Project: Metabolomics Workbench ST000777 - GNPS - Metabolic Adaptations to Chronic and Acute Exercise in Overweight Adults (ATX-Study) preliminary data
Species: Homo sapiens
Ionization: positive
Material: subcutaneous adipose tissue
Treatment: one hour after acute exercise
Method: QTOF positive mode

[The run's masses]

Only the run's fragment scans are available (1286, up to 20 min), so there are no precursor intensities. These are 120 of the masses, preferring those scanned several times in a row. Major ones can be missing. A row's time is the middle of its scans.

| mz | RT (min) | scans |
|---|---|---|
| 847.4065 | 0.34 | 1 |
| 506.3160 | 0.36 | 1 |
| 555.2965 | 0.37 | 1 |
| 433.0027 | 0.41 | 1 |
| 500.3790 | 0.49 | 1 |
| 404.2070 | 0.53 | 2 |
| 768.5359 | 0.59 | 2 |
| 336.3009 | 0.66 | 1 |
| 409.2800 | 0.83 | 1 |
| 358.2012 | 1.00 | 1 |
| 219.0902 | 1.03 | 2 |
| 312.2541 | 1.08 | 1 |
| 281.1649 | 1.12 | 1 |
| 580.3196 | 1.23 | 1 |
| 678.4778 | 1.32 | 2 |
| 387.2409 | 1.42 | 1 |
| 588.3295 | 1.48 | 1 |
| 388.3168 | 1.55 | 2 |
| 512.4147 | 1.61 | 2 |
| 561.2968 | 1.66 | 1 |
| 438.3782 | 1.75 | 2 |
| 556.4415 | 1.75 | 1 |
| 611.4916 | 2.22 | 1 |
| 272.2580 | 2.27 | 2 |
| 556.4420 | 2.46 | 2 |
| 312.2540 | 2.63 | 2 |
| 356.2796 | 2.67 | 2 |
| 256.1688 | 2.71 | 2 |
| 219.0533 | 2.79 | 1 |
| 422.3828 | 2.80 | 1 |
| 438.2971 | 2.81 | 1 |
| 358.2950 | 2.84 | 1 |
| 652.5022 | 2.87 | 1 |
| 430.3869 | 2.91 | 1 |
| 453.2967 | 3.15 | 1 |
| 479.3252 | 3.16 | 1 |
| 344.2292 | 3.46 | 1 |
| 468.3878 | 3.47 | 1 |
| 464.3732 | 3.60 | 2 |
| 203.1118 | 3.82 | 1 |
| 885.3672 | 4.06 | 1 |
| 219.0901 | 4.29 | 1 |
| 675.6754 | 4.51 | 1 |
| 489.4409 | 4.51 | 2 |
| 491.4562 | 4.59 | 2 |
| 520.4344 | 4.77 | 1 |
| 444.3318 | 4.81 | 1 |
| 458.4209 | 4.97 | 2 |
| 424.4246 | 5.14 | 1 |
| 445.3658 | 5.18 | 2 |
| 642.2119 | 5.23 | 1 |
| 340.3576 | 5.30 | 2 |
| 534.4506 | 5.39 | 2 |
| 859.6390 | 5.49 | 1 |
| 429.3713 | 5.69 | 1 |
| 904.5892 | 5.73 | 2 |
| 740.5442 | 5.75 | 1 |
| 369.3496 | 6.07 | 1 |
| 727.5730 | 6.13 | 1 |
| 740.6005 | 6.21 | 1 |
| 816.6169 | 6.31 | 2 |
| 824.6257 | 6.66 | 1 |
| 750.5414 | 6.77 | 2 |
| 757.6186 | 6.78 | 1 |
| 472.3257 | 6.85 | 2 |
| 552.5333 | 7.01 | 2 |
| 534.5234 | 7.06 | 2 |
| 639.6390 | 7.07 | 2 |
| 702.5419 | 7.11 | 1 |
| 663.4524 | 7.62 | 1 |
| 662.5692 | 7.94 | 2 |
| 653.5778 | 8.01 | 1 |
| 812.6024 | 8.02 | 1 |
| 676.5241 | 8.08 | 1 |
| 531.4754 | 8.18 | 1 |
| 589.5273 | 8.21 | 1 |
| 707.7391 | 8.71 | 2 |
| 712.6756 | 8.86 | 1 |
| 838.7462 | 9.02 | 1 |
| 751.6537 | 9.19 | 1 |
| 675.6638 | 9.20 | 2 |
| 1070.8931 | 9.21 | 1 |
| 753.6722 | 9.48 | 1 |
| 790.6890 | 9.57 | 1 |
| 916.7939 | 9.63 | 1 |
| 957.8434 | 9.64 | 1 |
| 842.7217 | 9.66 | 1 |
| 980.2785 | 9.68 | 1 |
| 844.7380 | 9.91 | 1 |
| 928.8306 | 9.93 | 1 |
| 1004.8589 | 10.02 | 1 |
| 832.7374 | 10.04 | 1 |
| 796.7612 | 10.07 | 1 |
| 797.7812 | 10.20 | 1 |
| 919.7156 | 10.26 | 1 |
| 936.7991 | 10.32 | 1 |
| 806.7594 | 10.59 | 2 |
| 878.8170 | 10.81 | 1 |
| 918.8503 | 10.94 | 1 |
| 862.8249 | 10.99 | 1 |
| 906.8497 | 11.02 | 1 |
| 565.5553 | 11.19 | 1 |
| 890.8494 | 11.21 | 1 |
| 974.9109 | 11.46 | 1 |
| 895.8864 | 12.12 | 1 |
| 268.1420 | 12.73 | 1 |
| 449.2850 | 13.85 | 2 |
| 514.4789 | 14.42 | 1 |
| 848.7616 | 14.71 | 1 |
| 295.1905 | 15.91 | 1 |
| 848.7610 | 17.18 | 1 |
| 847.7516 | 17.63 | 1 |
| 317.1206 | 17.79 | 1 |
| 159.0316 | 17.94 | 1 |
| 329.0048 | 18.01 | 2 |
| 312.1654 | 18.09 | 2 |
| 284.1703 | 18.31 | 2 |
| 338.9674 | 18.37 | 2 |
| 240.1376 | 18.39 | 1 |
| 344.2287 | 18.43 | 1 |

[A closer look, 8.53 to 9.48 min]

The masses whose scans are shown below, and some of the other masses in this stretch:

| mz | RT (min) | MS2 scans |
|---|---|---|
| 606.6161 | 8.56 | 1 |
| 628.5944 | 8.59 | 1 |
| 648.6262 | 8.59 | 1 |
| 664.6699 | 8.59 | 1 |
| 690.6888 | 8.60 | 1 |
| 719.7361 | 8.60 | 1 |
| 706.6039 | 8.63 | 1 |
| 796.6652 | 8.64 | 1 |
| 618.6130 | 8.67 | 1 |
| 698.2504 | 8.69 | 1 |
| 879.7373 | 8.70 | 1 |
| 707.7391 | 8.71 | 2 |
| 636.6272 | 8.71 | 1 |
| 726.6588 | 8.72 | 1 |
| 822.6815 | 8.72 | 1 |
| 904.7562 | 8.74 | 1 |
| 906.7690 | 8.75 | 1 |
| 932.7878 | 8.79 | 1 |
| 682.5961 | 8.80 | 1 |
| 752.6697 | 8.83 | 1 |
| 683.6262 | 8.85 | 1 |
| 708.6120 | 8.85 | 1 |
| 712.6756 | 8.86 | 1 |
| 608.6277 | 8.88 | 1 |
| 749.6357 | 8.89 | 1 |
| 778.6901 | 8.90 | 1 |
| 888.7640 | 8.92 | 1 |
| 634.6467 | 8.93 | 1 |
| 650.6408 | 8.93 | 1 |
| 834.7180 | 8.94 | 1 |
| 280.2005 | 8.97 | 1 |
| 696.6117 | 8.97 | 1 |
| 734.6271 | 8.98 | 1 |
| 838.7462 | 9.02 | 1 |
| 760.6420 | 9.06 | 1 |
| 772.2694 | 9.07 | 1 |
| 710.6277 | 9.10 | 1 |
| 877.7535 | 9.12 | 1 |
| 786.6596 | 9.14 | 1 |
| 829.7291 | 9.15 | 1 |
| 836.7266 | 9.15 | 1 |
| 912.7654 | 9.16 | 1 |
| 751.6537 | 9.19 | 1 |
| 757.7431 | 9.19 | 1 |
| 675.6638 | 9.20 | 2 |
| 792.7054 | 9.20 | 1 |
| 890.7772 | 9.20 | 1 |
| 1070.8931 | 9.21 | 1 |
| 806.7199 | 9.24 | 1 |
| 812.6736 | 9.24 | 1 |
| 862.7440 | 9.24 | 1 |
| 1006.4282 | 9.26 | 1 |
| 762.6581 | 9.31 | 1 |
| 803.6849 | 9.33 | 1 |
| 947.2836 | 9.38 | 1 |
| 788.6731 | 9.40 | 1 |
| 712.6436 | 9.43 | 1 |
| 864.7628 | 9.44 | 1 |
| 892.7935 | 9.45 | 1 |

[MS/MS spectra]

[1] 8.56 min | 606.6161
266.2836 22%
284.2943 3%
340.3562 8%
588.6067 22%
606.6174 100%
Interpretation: Composition C40H80NO2+; not identified further. Class: Sphingolipids.
Ranked candidates for C40H79NO2 [M+H]+: N-[(E,2S,3R)-3-hydroxyoctadec-4-en-2-yl]docosanamide, CCCCCCCCCCCCCC=CC(O)C(C)NC(=O)CCCCCCCCCCCCCCCCCCCCC, p=43% | CCCCCCCCCCCCCC=CC(O)CCNC(=O)CCCCCCCCCCCCCCCCCCCCC (in silico), p=3% | CCCCCCCCCCCCCC=CCC(CO)NC(=O)CCCCCCCCCCCCCCCCCCCCC (in silico), p=3% | not listed, p=51%
Assigned peaks: 606.6174 = C40H80NO2+ (precursor) | 588.6067 = C40H78NO+ (loss of H2O) | 340.3562 = C22H46NO+ | 284.2943 = C18H38NO+ | 266.2836 = C18H36N+

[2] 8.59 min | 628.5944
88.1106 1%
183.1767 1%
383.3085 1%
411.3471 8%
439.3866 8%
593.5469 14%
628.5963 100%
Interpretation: Composition C40H79NNaO2+; not identified further. Another ion of the same compound would help confirm this.

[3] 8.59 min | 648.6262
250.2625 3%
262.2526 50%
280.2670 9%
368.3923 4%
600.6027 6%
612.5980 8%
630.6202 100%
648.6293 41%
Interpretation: Likely formula C42H81NO3 ([M+H]+, ion C42H82NO3+).
Assigned peaks: 648.6293 = C42H82NO3+ (precursor) | 630.6202 = C42H80NO2+ (loss of H2O) | 262.2526 = C18H32N+

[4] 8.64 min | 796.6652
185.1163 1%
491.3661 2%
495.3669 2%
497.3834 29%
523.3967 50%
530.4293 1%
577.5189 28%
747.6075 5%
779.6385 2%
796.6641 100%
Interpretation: Likely formula C47H86O8 ([M+NH4]+, ion C47H90NO8+).
Ranked candidates for C47H86O8 [M+NH4]+: CCCCCCCCC=CCCCCCCCC(=O)OCC(COC(=O)CCCCCCCCCCCCCCC)OC(=O)CCCCCCCC(=O)OC (in silico), p=10% | CCCCCCCCC=CCCCCCCCC(=O)OC(COC(=O)CCCCCCCCCCCCCCC)COC(=O)CCCCCCCC(=O)OC (in silico), p=8% | not listed, p=82%
Assigned peaks: 796.6641 = C47H90NO8+ (precursor) | 577.5189 = C37H69O4+ | 523.3967 = C31H55O6+ | 497.3834 = C29H53O6+ | 495.3669 = C29H51O6+

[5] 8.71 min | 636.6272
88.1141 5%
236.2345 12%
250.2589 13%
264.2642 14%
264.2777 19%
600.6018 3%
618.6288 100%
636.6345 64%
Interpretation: Ion formula probably C41H82NO3+.

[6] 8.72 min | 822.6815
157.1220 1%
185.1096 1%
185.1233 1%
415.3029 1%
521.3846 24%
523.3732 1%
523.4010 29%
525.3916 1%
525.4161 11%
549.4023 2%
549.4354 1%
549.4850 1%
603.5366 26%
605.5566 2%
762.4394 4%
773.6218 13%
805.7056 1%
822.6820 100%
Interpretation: Likely formula C49H88O8 ([M+NH4]+, ion C49H92NO8+).
Assigned peaks: 822.6820 = C49H92NO8+ (precursor) | 603.5366 = C39H71O4+ | 525.4161 = C31H57O6+ | 523.4010 = C31H55O6+ | 521.3846 = C31H53O6+ | 415.3029 = C30H39O+ | 157.1220 = C9H17O2+

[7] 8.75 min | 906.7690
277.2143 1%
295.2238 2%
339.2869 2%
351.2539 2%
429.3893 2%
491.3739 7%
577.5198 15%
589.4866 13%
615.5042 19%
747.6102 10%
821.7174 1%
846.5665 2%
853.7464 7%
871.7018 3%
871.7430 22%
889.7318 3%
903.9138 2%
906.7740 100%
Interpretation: Composition C55H104NO8+; not identified further.
Assigned peaks: 906.7740 = C55H104NO8+ (precursor) | 871.7430 = C55H99O7+ (loss of H2O + NH3) | 853.7464 = C52H101O8+ (loss of C3H3N) | 747.6102 = C46H83O7+ | 589.4866 = C37H65O5+ | 577.5198 = C37H69O4+ | 491.3739 = C30H51O5+ | 351.2539 = C21H35O4+

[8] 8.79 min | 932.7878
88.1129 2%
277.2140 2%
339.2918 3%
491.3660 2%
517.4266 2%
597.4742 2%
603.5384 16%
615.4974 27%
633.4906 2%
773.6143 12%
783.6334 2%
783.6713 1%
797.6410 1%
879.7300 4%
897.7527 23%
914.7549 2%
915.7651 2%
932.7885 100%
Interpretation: Composition C57H106NO8+; not identified further. Class: Glycerolipids.
Assigned peaks: 932.7885 = C57H106NO8+ (precursor) | 915.7651 = C57H103O8+ (loss of NH3) | 897.7527 = C57H101O7+ (loss of H2O + NH3) | 783.6713 = C47H91O8+ | 773.6143 = C47H83NO7+• | 615.4974 = C39H67O5+ | 603.5384 = C39H71O4+ | 597.4742 = C35H65O7+ | 517.4266 = C33H57O4+ | 491.3660 = C37H47+ | 339.2918 = C21H39O3+

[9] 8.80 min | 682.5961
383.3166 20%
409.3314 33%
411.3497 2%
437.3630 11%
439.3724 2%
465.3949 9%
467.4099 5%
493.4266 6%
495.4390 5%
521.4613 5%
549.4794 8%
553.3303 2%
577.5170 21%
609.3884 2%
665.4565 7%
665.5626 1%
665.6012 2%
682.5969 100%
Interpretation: Composition C41H80NO6+; not identified further.
Assigned peaks: 682.5969 = C41H80NO6+ (precursor) | 577.5170 = C37H69O4+ | 549.4794 = C34H63NO4+• | 495.4390 = C31H59O4+ | 493.4266 = C31H57O4+ | 467.4099 = C29H55O4+ | 465.3949 = C29H53O4+ | 437.3630 = C27H49O4+ | 411.3497 = C25H47O4+ | 409.3314 = C25H45O4+ | 383.3166 = C23H43O4+

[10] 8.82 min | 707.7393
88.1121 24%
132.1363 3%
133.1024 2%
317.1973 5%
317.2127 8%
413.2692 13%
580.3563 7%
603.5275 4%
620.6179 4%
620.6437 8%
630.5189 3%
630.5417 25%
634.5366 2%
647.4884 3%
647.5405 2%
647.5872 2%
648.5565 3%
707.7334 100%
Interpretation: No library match. No confident formula. Small ions: 133.1024 C10H13+, 88.1121 C5H14N+.

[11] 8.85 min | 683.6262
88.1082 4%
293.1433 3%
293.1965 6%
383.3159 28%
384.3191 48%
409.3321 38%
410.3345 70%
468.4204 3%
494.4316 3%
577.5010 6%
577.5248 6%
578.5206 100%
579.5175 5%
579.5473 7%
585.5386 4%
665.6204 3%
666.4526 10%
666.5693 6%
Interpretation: Ion formula probably C41H83N2O5+. Another ion of the same compound would help confirm this.

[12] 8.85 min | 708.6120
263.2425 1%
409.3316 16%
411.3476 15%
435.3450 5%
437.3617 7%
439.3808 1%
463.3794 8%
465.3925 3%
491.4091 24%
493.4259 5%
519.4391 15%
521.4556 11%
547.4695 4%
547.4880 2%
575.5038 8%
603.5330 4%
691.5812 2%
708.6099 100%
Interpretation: Lipid: TG 40:2 (C43H78O6, [M+NH4]+).
Assigned peaks: 708.6099 = C43H82NO6+ (precursor) | 603.5330 = C39H71O4+ | 575.5038 = C37H67O4+ | 547.4695 = C35H63O4+ | 521.4556 = C33H61O4+ | 519.4391 = C33H59O4+ | 493.4259 = C31H57O4+ | 491.4091 = C31H55O4+ | 465.3925 = C29H53O4+ | 463.3794 = C29H51O4+ | 439.3808 = C27H51O4+ | 437.3617 = C27H49O4+ | 435.3450 = C27H47O4+ | 411.3476 = C25H47O4+ | 409.3316 = C25H45O4+

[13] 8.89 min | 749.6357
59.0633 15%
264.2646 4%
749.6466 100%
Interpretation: Ion formula probably C45H85N2O6+. Another ion of the same compound would help confirm this.

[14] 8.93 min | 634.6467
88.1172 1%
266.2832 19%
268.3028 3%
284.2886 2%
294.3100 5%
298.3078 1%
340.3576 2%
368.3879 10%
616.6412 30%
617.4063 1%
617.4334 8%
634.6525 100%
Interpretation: Composition C42H84NO2+; not identified further.
Assigned peaks: 634.6525 = C42H84NO2+ (precursor) | 616.6412 = C42H82NO+ (loss of H2O) | 368.3879 = C24H50NO+ | 340.3576 = C22H46NO+ | 266.2832 = C18H36N+

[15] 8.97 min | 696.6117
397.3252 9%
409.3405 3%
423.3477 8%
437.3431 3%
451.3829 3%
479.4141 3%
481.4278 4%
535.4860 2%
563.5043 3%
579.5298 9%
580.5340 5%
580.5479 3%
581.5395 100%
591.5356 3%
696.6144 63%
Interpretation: Likely formula C42H81NO6 ([M+H]+, ion C42H82NO6+). Class: Glycerolipids.
Assigned peaks: 696.6144 = C42H82NO6+ (precursor) | 580.5340 = C36H70NO4+ | 423.3477 = C26H47O4+

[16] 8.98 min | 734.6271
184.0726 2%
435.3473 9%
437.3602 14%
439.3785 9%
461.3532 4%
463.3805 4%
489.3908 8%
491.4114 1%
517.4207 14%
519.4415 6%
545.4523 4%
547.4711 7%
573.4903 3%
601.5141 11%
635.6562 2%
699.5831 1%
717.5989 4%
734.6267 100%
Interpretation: Composition C45H84NO6+; not identified further.
Assigned peaks: 734.6267 = C45H84NO6+ (precursor) | 717.5989 = C45H81O6+ (loss of NH3) | 573.4903 = C37H65O4+ | 547.4711 = C35H63O4+ | 519.4415 = C33H59O4+ | 491.4114 = C31H55O4+ | 463.3805 = C29H51O4+ | 461.3532 = C28H47NO4+• | 439.3785 = C27H51O4+ | 437.3602 = C27H49O4+ | 435.3473 = C27H47O4+

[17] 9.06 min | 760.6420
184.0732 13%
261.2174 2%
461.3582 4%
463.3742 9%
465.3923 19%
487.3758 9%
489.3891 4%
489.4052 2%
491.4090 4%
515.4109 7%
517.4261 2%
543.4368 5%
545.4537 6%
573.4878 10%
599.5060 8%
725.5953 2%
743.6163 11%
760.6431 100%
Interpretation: Level 3: TG 44:4 | C47H82O6 | [M+NH4]+.
Assigned peaks: 760.6431 = C47H86NO6+ (precursor) | 743.6163 = C47H83O6+ (loss of NH3) | 599.5060 = C39H67O4+ | 573.4878 = C37H65O4+ | 545.4537 = C35H61O4+ | 517.4261 = C33H57O4+ | 515.4109 = C33H55O4+ | 491.4090 = C31H55O4+ | 487.3758 = C31H51O4+ | 465.3923 = C29H53O4+

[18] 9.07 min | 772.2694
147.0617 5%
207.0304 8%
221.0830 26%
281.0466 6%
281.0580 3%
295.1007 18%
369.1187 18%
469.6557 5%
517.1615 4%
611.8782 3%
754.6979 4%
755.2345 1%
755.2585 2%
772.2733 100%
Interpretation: Reads as siloxane background ion.

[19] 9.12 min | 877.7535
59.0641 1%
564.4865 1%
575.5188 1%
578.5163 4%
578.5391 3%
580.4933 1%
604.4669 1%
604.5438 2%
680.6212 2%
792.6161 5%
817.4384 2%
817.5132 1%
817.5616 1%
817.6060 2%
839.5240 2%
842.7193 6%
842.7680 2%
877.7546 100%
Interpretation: Ion formula probably C53H101N2O7+. Another ion of the same compound would help confirm this.
Assigned peaks: 877.7546 = C53H101N2O7+ (precursor) | 842.7193 = C53H96NO6+ (loss of H2O + NH3) | 680.6212 = C42H82NO5+ | 604.4669 = C37H64O6+• | 580.4933 = C35H66NO5+ | 578.5163 = C36H68NO4+ | 575.5188 = C36H67N2O3+ | 564.4865 = C31H66NO7+

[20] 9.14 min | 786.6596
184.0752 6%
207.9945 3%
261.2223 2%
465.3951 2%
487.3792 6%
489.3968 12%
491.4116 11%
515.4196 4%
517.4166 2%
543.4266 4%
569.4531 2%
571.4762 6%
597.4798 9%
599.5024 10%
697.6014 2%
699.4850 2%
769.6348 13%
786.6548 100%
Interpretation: Level 4: C49H88NO6+.
Assigned peaks: 786.6548 = C49H88NO6+ (precursor) | 769.6348 = C49H85O6+ (loss of NH3) | 697.6014 = C45H79NO4+• | 599.5024 = C39H67O4+ | 597.4798 = C38H63NO4+• | 571.4762 = C37H63O4+ | 569.4531 = C37H61O4+ | 543.4266 = C34H57NO4+• | 517.4166 = C32H55NO4+• | 491.4116 = C31H55O4+ | 489.3968 = C31H53O4+ | 487.3792 = C31H51O4+ | 465.3951 = C29H53O4+ | 261.2223 = C18H29O+ | 184.0752 = C12H10NO+

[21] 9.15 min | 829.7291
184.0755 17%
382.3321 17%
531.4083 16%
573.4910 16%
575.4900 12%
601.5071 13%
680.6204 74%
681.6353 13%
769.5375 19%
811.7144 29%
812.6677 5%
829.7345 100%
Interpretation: Ion formula probably C53H97O6+.

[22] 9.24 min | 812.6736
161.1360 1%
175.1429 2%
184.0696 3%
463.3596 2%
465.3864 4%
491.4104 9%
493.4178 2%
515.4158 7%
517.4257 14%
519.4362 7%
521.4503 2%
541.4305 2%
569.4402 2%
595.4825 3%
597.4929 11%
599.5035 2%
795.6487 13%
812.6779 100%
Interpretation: Composition C51H90NO6+; not identified further.
Assigned peaks: 812.6779 = C51H90NO6+ (precursor) | 795.6487 = C51H87O6+ (loss of NH3) | 599.5035 = C39H67O4+ | 597.4929 = C39H65O4+ | 595.4825 = C35H65NO6+• | 517.4257 = C33H57O4+ | 491.4104 = C31H55O4+

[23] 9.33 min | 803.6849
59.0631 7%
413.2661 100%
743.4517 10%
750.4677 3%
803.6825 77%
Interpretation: Composition C49H91N2O6+; not identified further. Another ion of the same compound would help confirm this.
Assigned peaks: 803.6825 = C49H91N2O6+ (precursor) | 413.2661 = C21H37N2O6+

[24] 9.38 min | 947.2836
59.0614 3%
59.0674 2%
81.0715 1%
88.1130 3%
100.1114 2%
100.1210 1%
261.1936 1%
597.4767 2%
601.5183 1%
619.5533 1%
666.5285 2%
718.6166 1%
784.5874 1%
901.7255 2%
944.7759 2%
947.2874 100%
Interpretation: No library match. No confident formula. Small ions: 100.1114 C6H14N+, 88.1130 C5H14N+, 59.0614 C2H7N2+.

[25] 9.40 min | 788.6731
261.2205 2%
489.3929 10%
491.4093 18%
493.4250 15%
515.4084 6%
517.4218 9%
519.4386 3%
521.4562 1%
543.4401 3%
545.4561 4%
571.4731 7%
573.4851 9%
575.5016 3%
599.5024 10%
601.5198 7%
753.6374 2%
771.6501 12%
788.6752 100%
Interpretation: [M+NH4]+ of TG 46:4, C49H86O6 (rule-based lipid annotation).
Assigned peaks: 788.6752 = C49H90NO6+ (precursor) | 771.6501 = C49H87O6+ (loss of NH3) | 753.6374 = C49H85O5+ (loss of H2O + NH3) | 601.5198 = C39H69O4+ | 599.5024 = C39H67O4+ | 575.5016 = C37H67O4+ | 573.4851 = C37H65O4+ | 571.4731 = C37H63O4+ | 545.4561 = C35H61O4+ | 543.4401 = C35H59O4+ | 521.4562 = C33H61O4+ | 519.4386 = C33H59O4+ | 515.4084 = C33H55O4+ | 493.4250 = C31H57O4+ | 491.4093 = C31H55O4+ | 489.3929 = C31H53O4+ | 261.2205 = C18H29O+

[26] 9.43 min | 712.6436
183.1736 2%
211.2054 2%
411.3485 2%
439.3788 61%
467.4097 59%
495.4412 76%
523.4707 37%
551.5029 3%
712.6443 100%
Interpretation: Level 3: TG 40:0 | C43H82O6 | [M+NH4]+.
Assigned peaks: 712.6443 = C43H86NO6+ (precursor) | 523.4707 = C33H63O4+ | 495.4412 = C31H59O4+ | 467.4097 = C29H55O4+ | 439.3788 = C27H51O4+

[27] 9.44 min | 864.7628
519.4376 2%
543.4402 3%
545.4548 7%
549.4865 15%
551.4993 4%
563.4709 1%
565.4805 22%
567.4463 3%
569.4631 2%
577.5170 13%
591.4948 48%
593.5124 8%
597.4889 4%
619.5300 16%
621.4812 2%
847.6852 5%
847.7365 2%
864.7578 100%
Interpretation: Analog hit: TG 50:3 | [M+NH4]+ | delta +18.0106 | +H2O. That gives C53H102NO7+. Treat the relationship as a lead only.
Assigned peaks: 864.7578 = C53H102NO7+ (precursor) | 847.7365 = C53H99O7+ (loss of NH3) | 593.5124 = C37H69O5+ | 591.4948 = C37H67O5+ | 577.5170 = C37H69O4+ | 549.4865 = C35H65O4+

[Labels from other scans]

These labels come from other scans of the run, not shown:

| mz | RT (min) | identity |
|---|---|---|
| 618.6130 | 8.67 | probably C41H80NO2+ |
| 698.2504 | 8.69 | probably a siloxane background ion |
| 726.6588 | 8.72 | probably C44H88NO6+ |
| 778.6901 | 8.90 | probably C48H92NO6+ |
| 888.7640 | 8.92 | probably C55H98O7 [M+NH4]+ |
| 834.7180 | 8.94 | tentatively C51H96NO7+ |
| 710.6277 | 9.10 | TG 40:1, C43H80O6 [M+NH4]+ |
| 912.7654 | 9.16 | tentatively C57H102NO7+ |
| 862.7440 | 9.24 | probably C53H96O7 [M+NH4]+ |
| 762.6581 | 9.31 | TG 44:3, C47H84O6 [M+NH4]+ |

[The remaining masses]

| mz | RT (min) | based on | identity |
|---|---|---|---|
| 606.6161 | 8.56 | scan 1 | C40H80NO2+ |
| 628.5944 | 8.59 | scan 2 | probably C40H79NNaO2+ |
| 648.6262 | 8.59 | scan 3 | probably C42H81NO3 [M+H]+ |
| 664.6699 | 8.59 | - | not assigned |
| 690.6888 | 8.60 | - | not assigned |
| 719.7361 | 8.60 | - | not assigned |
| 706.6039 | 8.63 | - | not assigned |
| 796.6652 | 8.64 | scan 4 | probably C47H86O8 [M+NH4]+ |
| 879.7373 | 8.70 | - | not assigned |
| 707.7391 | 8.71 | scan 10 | not assigned |
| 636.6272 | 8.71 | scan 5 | tentatively C41H82NO3+ |
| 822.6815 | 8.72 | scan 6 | probably C49H88O8 [M+NH4]+ |
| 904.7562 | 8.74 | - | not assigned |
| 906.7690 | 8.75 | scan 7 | C55H104NO8+ |
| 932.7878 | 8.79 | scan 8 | C57H106NO8+ |
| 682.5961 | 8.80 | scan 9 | C41H80NO6+ |
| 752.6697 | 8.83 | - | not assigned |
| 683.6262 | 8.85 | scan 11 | tentatively C41H83N2O5+ |
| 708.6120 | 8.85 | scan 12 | TG 40:2, C43H78O6 [M+NH4]+ |
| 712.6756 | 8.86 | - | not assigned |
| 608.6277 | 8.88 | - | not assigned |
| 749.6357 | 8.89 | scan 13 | tentatively C45H85N2O6+ |
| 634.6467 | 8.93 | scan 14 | C42H84NO2+ |
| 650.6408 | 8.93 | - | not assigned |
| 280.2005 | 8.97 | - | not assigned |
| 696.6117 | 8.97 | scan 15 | probably C42H81NO6 [M+H]+ |
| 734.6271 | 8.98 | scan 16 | C45H84NO6+ |
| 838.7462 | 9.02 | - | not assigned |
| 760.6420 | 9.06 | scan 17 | TG 44:4, C47H82O6 [M+NH4]+ |
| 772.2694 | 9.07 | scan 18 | probably a siloxane background ion |
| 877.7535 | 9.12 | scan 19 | tentatively C53H101N2O7+ |
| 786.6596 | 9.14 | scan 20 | C49H88NO6+ |
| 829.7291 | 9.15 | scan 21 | tentatively C53H97O6+ |
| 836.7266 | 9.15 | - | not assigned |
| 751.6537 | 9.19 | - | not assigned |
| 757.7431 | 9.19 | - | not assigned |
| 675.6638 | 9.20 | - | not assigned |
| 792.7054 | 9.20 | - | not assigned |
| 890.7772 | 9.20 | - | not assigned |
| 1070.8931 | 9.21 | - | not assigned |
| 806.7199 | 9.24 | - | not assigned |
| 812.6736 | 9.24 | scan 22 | C51H90NO6+ |
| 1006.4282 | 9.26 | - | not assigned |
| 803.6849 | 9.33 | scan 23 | probably C49H91N2O6+ |
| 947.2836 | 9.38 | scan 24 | not assigned |
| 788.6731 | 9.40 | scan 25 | TG 46:4, C49H86O6 [M+NH4]+ |
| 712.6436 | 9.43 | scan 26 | TG 40:0, C43H82O6 [M+NH4]+ |
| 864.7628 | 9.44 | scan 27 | C53H102NO7+ |
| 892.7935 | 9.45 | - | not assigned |